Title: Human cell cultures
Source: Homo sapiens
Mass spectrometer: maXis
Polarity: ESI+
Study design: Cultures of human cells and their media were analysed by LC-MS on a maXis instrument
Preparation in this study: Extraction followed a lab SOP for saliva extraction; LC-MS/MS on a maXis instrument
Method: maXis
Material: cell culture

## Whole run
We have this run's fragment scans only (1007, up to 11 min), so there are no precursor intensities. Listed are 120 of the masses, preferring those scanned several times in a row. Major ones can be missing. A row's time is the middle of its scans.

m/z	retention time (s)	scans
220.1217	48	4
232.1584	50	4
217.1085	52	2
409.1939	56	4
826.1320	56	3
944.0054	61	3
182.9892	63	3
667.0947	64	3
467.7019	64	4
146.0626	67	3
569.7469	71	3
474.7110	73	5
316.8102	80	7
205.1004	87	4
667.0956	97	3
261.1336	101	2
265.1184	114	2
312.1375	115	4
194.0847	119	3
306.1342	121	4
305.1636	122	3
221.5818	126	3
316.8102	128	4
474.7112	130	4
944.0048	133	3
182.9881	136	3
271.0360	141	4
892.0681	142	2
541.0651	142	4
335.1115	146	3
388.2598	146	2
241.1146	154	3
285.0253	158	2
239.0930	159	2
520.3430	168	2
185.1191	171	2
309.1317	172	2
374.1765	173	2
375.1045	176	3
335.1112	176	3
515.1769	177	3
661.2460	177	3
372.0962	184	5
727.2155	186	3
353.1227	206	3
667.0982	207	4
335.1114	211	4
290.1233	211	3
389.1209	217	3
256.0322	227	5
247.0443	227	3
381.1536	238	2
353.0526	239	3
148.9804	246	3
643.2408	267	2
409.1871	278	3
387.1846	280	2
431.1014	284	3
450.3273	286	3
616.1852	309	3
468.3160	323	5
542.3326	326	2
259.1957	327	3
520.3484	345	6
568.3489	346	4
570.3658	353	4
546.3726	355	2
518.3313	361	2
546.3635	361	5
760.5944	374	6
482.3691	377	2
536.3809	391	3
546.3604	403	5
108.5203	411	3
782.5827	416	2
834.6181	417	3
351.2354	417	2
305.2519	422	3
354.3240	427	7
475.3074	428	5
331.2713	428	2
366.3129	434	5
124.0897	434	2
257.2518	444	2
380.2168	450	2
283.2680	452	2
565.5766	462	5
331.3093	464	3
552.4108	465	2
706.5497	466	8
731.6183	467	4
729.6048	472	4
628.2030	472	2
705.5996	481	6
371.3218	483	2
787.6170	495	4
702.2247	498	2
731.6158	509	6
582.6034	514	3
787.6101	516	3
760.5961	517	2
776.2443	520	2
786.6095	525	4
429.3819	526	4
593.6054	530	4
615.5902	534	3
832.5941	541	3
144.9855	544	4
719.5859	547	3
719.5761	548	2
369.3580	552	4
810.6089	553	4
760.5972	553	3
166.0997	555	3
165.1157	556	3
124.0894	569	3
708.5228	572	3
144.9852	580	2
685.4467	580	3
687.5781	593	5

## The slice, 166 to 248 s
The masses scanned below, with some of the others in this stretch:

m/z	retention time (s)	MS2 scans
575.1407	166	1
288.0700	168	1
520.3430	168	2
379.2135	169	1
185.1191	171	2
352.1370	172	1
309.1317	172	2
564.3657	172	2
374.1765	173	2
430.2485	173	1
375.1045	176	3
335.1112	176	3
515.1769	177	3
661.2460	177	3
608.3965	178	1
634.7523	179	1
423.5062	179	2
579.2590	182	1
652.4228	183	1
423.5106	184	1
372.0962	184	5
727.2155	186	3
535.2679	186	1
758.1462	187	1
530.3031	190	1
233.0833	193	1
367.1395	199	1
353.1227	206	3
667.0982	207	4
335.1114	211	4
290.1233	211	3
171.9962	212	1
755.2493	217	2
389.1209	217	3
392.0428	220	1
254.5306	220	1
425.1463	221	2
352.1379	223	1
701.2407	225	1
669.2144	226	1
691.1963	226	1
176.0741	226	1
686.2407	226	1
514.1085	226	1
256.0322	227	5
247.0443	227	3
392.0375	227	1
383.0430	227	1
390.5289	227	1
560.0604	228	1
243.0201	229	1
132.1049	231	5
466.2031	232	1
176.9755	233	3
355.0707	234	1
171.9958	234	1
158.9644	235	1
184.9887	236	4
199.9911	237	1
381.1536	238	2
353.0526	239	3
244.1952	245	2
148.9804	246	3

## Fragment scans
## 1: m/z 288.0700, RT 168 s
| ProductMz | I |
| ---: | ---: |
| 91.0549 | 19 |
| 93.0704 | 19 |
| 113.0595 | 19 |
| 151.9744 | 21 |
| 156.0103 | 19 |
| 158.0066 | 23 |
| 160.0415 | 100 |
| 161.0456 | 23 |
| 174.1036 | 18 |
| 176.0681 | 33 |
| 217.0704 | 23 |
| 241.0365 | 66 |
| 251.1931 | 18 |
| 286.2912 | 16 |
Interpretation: Not annotated.

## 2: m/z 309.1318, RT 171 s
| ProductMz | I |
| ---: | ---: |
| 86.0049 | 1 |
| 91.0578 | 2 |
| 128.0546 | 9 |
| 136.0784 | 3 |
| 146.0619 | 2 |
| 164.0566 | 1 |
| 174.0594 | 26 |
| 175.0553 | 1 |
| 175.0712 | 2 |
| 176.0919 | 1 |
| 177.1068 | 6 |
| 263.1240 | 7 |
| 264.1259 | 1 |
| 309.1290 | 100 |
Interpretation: [M+H]+ of C15H20N2O3S, probably benzylpenilloic acid, CC1(C)SC(CNC(=O)Cc2ccccc2)NC1C(=O)O. Estimated probability 0.75. Likely class: Carboxylic acids and derivatives.
Peak formulas, by exact mass: 86.0049: C3H4NS+; 91.0578: C4H11S+; 128.0546: C6H10NS+; 136.0784: C5H14NOS+; 146.0619: C9H8NO+; 174.0594: C7H12NO2S+; 177.1068: C7H17N2OS+; 263.1240: C14H19N2OS+ (loss of CH2O2); 309.1290: precursor
Possible structures for C15H20N2O3S [M+H]+ (probability): benzylpenilloic acid, CC1(C)SC(CNC(=O)Cc2ccccc2)NC1C(=O)O: 75%; not listed: 25%

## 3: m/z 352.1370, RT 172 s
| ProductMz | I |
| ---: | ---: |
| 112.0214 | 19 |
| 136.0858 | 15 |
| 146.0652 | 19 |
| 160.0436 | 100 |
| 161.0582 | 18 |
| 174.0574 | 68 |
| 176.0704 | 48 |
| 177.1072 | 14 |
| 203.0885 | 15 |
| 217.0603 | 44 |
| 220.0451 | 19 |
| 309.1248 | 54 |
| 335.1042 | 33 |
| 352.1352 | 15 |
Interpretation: Ion C16H22N3O4S+, likely [M+H]+ of C16H21N3O4S; structure open. This scan alone may not settle the call. Estimated probability 0.83.
Peak formulas, by exact mass: 112.0214: C5H6NS+; 136.0858: C7H10N3+; 146.0652: C6H12NOS+; 160.0436: C6H10NO2S+; 161.0582: C5H9N2O4+; 176.0704: C10H10NO2+; 177.1072: C7H17N2OS+; 203.0885: C13H15S+; 217.0603: C11H9N2O3+; 220.0451: C11H10NO2S+; 309.1248: C15H21N2O3S+ (loss of HNCO); 335.1042: C16H19N2O4S+ (loss of NH3); 352.1352: precursor

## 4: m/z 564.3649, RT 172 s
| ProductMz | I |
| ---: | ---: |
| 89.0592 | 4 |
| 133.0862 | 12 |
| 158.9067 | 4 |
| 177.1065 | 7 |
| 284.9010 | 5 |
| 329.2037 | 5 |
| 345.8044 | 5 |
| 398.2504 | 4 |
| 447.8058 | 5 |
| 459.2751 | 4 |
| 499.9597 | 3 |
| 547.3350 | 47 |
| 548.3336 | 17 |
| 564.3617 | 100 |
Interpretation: Ion formula C24H54NO13+; adduct and structure open. Estimated probability 0.98. Likely class: Organooxygen compounds. This scan alone may not settle the call.
Peak formulas, by exact mass: 89.0592: C4H9O2+; 133.0862: C6H13O3+; 547.3350: C24H51O13+ (loss of NH3); 548.3336: C23H50NO13+ (loss of CH4); 564.3617: precursor

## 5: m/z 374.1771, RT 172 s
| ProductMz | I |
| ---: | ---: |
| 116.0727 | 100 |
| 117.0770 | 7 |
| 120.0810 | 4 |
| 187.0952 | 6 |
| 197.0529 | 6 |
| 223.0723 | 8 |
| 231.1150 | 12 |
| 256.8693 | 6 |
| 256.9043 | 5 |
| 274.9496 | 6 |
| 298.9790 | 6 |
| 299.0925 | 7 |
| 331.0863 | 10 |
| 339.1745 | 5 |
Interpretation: Tentative composition C19H24N3O5+. This scan alone may not settle the call. Estimated probability 0.74.
Peak formulas, by exact mass: 116.0727: C5H10NO2+; 120.0810: C8H10N+; 223.0723: C10H11N2O4+; 231.1150: C13H15N2O2+; 299.0925: C17H15O5+ (loss of C2H9N3)
Possible structures (probability): O=C1CCC(C(=O)NC(Cc2ccccc2)C(=O)N2CCCC2C(=O)O)N1 as [M+H]+: 38%; Glu-Phe-Pro, NC(CCC(=O)O)C(=O)NC(Cc1ccccc1)C(=O)N1CCCC1C(=O)O as [M+H-H2O]+: 5%; not listed: 57%

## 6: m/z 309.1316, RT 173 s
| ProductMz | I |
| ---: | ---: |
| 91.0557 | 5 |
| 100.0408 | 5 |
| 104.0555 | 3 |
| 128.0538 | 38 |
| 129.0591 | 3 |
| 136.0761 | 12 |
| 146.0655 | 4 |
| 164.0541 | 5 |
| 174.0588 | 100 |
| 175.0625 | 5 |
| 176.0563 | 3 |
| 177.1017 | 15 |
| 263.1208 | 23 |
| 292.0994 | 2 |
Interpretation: [M+H]+ of C15H20N2O3S, probably benzylpenilloic acid, CC1(C)SC(CNC(=O)Cc2ccccc2)NC1C(=O)O. Estimated probability 0.78. Likely class: Carboxylic acids and derivatives.
Peak formulas, by exact mass: 91.0557: C7H7+ benzyl/tropylium; 100.0408: C4H6NO2+; 128.0538: C6H10NS+; 136.0761: C8H10NO+; 164.0541: C9H10NS+; 174.0588: C7H12NO2S+; 177.1017: C10H13N2O+; 263.1208: C14H19N2OS+ (loss of CH2O2)
Possible structures for C15H20N2O3S [M+H]+ (probability): benzylpenilloic acid, CC1(C)SC(CNC(=O)Cc2ccccc2)NC1C(=O)O: 78%; not listed: 22%

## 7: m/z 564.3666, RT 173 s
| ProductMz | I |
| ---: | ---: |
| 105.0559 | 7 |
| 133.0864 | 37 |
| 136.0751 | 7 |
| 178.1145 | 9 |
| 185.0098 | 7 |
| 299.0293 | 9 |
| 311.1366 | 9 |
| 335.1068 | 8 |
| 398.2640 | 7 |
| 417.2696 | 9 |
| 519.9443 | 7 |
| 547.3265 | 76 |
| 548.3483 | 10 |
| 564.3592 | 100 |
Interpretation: Tentative composition C24H54NO13+. This scan alone may not settle the call.

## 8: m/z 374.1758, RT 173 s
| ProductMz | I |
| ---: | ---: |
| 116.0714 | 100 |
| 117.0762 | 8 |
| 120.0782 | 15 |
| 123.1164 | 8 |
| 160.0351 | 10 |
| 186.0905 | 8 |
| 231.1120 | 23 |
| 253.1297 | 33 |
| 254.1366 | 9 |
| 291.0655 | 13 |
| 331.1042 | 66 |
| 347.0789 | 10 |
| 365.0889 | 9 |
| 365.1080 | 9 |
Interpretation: [M+H]+ of C19H23N3O5; a weak lead is O=C1CCC(C(=O)NC(Cc2ccccc2)C(=O)N2CCCC2C(=O)O)N1 or something close to it. This scan alone may not settle the call. Estimated probability 0.53.
Peak formulas, by exact mass: 116.0714: C5H10NO2+; 120.0782: C3H10N3O2+; 123.1164: C9H15+; 160.0351: C4H6N3O4+; 186.0905: C12H12NO+; 231.1120: C13H15N2O2+

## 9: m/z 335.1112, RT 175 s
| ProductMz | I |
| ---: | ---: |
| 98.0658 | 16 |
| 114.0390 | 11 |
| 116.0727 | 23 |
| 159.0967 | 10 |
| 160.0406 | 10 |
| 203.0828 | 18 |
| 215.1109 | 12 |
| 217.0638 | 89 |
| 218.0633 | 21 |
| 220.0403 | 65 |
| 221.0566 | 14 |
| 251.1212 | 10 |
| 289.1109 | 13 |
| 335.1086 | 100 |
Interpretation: Comes out with scan 3, and together they fit one molecule, C16H21N3O4S, as [M+H]+ there and [M+H-NH3]+ here. Without that clue: [M+H]+ of C16H18N2O4S; a weak lead is Penicillin G, CC1(C)SC2C(NC(=O)Cc3ccccc3)C(=O)N2C1C(=O)O or something close to it. Estimated probability 0.55.
Peak formulas, by exact mass: 114.0390: C5H8NS+; 116.0727: C5H10NO2+; 160.0406: C9H6NO2+; 203.0828: C11H11N2O2+; 221.0566: C10H9N2O4+; 335.1086: precursor
Possible structures for C16H18N2O4S [M+H]+ (probability): Penicillin G, CC1(C)SC2C(NC(=O)Cc3ccccc3)C(=O)N2C1C(=O)O: 33%; not listed: 67%

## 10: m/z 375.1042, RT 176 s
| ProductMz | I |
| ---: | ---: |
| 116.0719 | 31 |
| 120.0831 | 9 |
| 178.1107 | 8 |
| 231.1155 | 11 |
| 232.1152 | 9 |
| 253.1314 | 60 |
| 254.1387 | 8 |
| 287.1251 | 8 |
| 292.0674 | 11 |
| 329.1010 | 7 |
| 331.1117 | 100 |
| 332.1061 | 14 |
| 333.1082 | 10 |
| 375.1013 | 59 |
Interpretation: Ion C16H20N2NaO5S+, likely [M+Na]+ of C16H20N2O5S; structure open. This scan alone may not settle the call. Estimated probability 0.74.
Peak formulas, by exact mass: 116.0719: C5H10NO2+; 120.0831: C5H14NS+; 253.1314: C14H18N2NaO+; 254.1387: C13H20NO4+; 292.0674: C14H14NO4S+ (loss of C2H6NNaO); 331.1117: C15H20N2NaO3S+ (loss of CO2); 375.1013: precursor
Possible structures for C16H20N2O5S [M+Na]+ (probability): Benzylpenicilloic acid, CC1(C)SC(C(NC(=O)Cc2ccccc2)C(=O)O)NC1C(=O)O: 38%; CC(C)(S)C(NC=C(NC(=O)Cc1ccccc1)C(=O)O)C(=O)O: 7%; CC1(C)C(C(=O)O)N2C(=O)C(NC(=O)Cc3ccccc3)C2[SH]1O: 4%; not listed: 51%

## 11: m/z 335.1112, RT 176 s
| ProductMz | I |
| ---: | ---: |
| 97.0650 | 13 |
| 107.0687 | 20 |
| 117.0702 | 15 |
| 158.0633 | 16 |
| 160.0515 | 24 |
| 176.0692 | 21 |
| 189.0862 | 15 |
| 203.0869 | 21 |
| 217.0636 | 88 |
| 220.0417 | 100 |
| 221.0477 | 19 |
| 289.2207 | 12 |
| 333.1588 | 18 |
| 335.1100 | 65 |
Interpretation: Comes out with scan 3, and together they fit one molecule, C16H21N3O4S, as [M+H]+ there and [M+H-NH3]+ here. From this scan alone: [M+H]+ of C16H18N2O4S; a weak lead is Penicillin G, CC1(C)SC2C(NC(=O)Cc3ccccc3)C(=O)N2C1C(=O)O or something close to it. Estimated probability 0.55.
Peak formulas, by exact mass: 97.0650: C6H9O+; 117.0702: C9H9+; 158.0633: C7H12NOS+; 189.0862: C7H13N2O4+; 203.0869: C8H15N2O2S+; 335.1100: precursor
Possible structures for C16H18N2O4S [M+H]+ (probability): Penicillin G, CC1(C)SC2C(NC(=O)Cc3ccccc3)C(=O)N2C1C(=O)O: 33%; not listed: 67%

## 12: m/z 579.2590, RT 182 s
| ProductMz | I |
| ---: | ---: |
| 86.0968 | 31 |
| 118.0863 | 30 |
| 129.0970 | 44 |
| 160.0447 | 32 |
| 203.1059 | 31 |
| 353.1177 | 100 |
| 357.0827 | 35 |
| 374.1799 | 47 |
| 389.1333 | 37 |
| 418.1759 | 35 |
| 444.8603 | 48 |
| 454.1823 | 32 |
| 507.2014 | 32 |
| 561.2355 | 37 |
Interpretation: By mass alone: 118.0863 C5H12NO2+, 86.0968 C5H12N+.

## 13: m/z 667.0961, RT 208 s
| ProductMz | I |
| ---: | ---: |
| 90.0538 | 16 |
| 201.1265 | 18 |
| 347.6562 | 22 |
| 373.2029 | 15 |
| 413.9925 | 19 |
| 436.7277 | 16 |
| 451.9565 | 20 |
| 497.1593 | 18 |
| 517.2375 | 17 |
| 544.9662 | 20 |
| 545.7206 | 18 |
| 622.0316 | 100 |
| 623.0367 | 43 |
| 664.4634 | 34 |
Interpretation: Mass differences fit C2H7N to 622.0316. By mass alone: 90.0538 C3H8NO2+.

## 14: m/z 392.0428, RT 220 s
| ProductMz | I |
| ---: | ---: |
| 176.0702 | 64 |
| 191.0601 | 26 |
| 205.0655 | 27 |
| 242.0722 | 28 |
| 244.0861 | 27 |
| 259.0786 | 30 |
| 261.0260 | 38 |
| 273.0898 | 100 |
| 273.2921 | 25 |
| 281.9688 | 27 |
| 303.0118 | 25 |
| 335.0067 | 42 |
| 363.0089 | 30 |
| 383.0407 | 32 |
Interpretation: Not annotated.

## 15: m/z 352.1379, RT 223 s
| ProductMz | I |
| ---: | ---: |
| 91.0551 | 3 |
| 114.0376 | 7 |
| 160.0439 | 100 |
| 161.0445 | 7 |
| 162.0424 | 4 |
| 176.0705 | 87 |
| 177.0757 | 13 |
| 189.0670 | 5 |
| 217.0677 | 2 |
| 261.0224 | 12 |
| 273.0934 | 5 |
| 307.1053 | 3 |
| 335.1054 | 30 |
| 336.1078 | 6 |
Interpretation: [M+NH4]+ of C16H18N2O4S; probably Penicillin G, CC1(C)SC2C(NC(=O)Cc3ccccc3)C(=O)N2C1C(=O)O or a near isomer. Estimated probability 0.84. Likely class: Peptidomimetics.
Peak formulas, by exact mass: 114.0376: C5H8NS+; 160.0439: C6H10NO2S+; 176.0705: C10H10NO2+; 189.0670: C10H9N2O2+; 335.1054: C16H19N2O4S+ (loss of NH3)

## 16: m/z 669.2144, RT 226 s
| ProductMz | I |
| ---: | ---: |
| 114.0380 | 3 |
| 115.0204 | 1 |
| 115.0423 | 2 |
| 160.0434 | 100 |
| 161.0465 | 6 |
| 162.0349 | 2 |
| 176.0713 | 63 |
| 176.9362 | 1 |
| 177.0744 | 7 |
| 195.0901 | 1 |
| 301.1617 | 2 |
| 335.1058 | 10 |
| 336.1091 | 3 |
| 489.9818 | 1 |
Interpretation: Comes out with scan 15, and together they fit one molecule, C16H18N2O4S, as [M+NH4]+ there and [2M+H]+ here. That would make the ion C32H37N4O8S2+.
Peak formulas, by exact mass: 160.0434: C6H10NO2S+; 176.0713: C10H10NO2+

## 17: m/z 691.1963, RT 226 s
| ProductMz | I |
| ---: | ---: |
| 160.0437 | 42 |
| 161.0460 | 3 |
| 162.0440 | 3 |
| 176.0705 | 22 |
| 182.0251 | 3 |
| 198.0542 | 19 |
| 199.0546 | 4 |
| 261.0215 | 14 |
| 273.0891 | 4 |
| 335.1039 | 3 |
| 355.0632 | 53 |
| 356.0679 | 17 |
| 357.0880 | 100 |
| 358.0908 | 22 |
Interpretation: Appears at about the same time as scan 15, and together they fit one molecule, C16H18N2O4S, as [M+NH4]+ there and [2M+Na]+ here. So this ion is probably C32H36N4NaO8S2+.
Peak formulas, by exact mass: 160.0437: C6H10NO2S+

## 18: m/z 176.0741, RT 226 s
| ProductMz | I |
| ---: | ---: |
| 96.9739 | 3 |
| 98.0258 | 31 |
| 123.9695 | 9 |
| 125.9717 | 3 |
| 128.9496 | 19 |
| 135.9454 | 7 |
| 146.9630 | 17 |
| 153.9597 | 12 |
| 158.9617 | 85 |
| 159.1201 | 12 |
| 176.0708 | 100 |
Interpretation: Mass differences fit C6H6 to 98.0258. By mass alone: 98.0258 C4H4NO2+.

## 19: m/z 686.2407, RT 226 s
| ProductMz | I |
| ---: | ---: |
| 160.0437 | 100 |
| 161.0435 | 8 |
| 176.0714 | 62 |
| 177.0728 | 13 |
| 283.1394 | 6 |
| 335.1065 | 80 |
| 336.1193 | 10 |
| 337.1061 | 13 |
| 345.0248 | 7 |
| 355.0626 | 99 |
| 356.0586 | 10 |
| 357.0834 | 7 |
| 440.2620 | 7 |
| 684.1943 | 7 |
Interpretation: Comes out with scan 15, and the two masses fit one molecule, C16H18N2O4S, as [M+NH4]+ there and [2M+NH4]+ here. The ion is then C32H40N5O8S2+.
Peak formulas, by exact mass: 160.0437: C6H10NO2S+; 176.0714: C10H10NO2+

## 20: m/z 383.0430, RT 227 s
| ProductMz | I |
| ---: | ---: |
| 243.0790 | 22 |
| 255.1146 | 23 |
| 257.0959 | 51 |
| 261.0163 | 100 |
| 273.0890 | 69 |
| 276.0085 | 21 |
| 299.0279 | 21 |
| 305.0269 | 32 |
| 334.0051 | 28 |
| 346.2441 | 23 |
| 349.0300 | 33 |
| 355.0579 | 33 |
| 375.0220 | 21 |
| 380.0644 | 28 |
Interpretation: Unknown.

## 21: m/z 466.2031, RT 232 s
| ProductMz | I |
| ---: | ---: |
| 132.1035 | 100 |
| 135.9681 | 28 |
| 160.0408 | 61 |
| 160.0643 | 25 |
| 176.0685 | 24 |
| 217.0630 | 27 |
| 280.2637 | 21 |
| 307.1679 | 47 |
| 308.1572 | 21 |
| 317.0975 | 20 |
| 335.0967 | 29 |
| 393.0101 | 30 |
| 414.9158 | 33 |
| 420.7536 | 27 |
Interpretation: [M+H]+ of C22H31N3O6S, probably CC1(C)SC(C(NC(=O)Cc2ccccc2)C(=O)NCCCCCC(=O)O)NC1C(=O)O. Estimated probability 0.71.
Peak formulas, by exact mass: 132.1035: C6H14NO2+; 160.0408: C9H6NO2+; 176.0685: C5H10N3O4+; 335.0967: C17H19O5S+
Possible structures for C22H31N3O6S [M+H]+ (probability): CC1(C)SC(C(NC(=O)Cc2ccccc2)C(=O)NCCCCCC(=O)O)NC1C(=O)O: 71%; not listed: 29%

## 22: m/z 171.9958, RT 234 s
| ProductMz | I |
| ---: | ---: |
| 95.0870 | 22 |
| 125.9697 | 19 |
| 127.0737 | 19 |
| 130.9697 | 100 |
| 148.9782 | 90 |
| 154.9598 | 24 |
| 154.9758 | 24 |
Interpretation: Likely inorganic or metal-containing ion. This scan alone may not settle the call. Estimated probability 0.78.

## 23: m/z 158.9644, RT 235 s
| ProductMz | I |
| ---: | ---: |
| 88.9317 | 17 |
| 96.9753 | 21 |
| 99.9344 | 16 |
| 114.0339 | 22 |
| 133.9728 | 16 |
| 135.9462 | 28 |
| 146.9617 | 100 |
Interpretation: Likely salt cluster ion. This scan alone may not settle the call. Estimated probability 0.55.

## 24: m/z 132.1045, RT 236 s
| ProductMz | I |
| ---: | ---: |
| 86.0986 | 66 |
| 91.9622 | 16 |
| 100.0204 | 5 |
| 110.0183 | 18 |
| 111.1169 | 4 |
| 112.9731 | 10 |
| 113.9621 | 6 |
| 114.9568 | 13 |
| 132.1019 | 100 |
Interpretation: Mass differences fit CH2O2 to 86.0986. By mass alone: 86.0986 C5H12N+.

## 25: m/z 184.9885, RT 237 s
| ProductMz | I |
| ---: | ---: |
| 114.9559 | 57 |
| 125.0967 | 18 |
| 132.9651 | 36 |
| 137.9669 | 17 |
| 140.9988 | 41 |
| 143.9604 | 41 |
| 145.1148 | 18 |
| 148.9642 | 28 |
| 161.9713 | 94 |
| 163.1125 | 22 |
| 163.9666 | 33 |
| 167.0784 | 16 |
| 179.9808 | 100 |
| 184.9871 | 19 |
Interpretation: Likely inorganic or metal-containing ion. Estimated probability 0.80.

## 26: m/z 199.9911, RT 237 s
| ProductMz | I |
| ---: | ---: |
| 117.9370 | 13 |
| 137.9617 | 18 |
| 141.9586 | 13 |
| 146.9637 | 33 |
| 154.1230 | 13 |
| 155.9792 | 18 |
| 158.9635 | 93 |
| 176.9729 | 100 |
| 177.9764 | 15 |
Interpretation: Likely inorganic or metal-containing ion. Estimated probability 0.80.

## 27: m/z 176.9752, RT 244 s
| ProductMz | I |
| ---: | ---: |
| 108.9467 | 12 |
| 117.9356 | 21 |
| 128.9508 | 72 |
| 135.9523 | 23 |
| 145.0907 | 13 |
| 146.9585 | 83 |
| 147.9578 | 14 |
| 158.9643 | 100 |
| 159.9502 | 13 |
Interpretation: Likely inorganic or metal-containing ion. Estimated probability 0.80.

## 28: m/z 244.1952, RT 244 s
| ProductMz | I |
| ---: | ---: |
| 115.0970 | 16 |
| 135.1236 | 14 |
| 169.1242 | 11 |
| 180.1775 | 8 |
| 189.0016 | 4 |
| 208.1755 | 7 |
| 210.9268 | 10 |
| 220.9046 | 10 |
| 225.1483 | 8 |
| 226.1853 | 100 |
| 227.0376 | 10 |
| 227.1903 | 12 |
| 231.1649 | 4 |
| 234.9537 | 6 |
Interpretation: Ion formula C13H26NO3+; adduct and structure open. This scan alone may not settle the call.

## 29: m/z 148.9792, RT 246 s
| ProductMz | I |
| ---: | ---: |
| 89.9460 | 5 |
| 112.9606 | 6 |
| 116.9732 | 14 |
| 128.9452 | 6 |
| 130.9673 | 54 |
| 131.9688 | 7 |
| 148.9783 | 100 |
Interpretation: Likely inorganic or metal-containing ion. Estimated probability 0.80.

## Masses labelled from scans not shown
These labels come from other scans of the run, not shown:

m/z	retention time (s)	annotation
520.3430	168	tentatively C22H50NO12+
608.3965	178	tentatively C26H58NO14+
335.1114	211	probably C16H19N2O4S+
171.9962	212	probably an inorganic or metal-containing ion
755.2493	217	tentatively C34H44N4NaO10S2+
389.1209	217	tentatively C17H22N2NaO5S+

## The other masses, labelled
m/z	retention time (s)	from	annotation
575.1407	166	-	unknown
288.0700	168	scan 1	unknown
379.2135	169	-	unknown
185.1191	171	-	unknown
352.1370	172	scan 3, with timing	probably [M+NH4]+ of the molecule that gives 335.1112 (tentatively Penicillin G or an isomer)
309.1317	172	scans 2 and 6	likely benzylpenilloic acid, C15H20N2O3S [M+H]+
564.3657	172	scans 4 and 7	probably C24H54NO13+
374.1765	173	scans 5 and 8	tentatively O=C1CCC(C(=O)NC(Cc2ccccc2)C(=O)N2CCCC2C(=O)O)N1 or an isomer, C19H23N3O5 [M+H]+
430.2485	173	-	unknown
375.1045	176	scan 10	probably C16H20N2O5S [M+Na]+
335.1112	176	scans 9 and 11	tentatively Penicillin G or an isomer, C16H18N2O4S [M+H]+
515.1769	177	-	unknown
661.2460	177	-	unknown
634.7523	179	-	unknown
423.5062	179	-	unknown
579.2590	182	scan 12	unknown
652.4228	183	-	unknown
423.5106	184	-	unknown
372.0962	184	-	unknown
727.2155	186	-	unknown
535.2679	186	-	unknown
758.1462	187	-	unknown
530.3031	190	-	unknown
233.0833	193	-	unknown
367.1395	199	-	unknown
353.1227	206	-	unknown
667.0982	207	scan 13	unknown
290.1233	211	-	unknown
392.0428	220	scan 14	unknown
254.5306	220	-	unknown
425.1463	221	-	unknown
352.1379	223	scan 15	likely Penicillin G or an isomer, C16H18N2O4S [M+NH4]+
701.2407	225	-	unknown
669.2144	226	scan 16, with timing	probably [2M+H]+ of the molecule that gives 352.1379 (likely Penicillin G or an isomer)
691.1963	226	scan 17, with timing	probably [2M+Na]+ of the molecule that gives 352.1379 (likely Penicillin G or an isomer)
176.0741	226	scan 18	unknown
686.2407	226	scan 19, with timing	probably [2M+NH4]+ of the molecule that gives 352.1379 (likely Penicillin G or an isomer)
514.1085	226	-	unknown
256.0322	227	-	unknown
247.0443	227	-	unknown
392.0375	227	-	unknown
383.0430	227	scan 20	unknown
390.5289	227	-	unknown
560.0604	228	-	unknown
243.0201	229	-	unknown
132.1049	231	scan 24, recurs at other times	unknown (perhaps background, or a peak's tail)
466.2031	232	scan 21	likely CC1(C)SC(C(NC(=O)Cc2ccccc2)C(=O)NCCCCCC(=O)O)NC1C(=O)O, C22H31N3O6S [M+H]+
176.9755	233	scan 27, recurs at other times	probably an inorganic or metal-containing ion (perhaps background, or a peak's tail)
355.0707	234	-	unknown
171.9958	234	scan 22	probably an inorganic or metal-containing ion
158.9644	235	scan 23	probably a salt cluster ion
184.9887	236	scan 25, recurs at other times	probably an inorganic or metal-containing ion (perhaps background, or a peak's tail)
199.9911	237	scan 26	probably an inorganic or metal-containing ion
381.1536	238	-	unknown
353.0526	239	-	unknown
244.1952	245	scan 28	probably C13H26NO3+
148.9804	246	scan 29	probably an inorganic or metal-containing ion

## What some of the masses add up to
- At 176 s, 2 masses probably come from one molecule, tentatively Penicillin G or an isomer (C16H18N2O4S): 335.1112 [M+H]+ and 352.1370 [M+NH4]+.
- At 223 s, 4 masses probably come from one molecule, likely Penicillin G or an isomer (C16H18N2O4S): 352.1379 [M+NH4]+, 669.2144 [2M+H]+, 691.1963 [2M+Na]+ and 686.2407 [2M+NH4]+.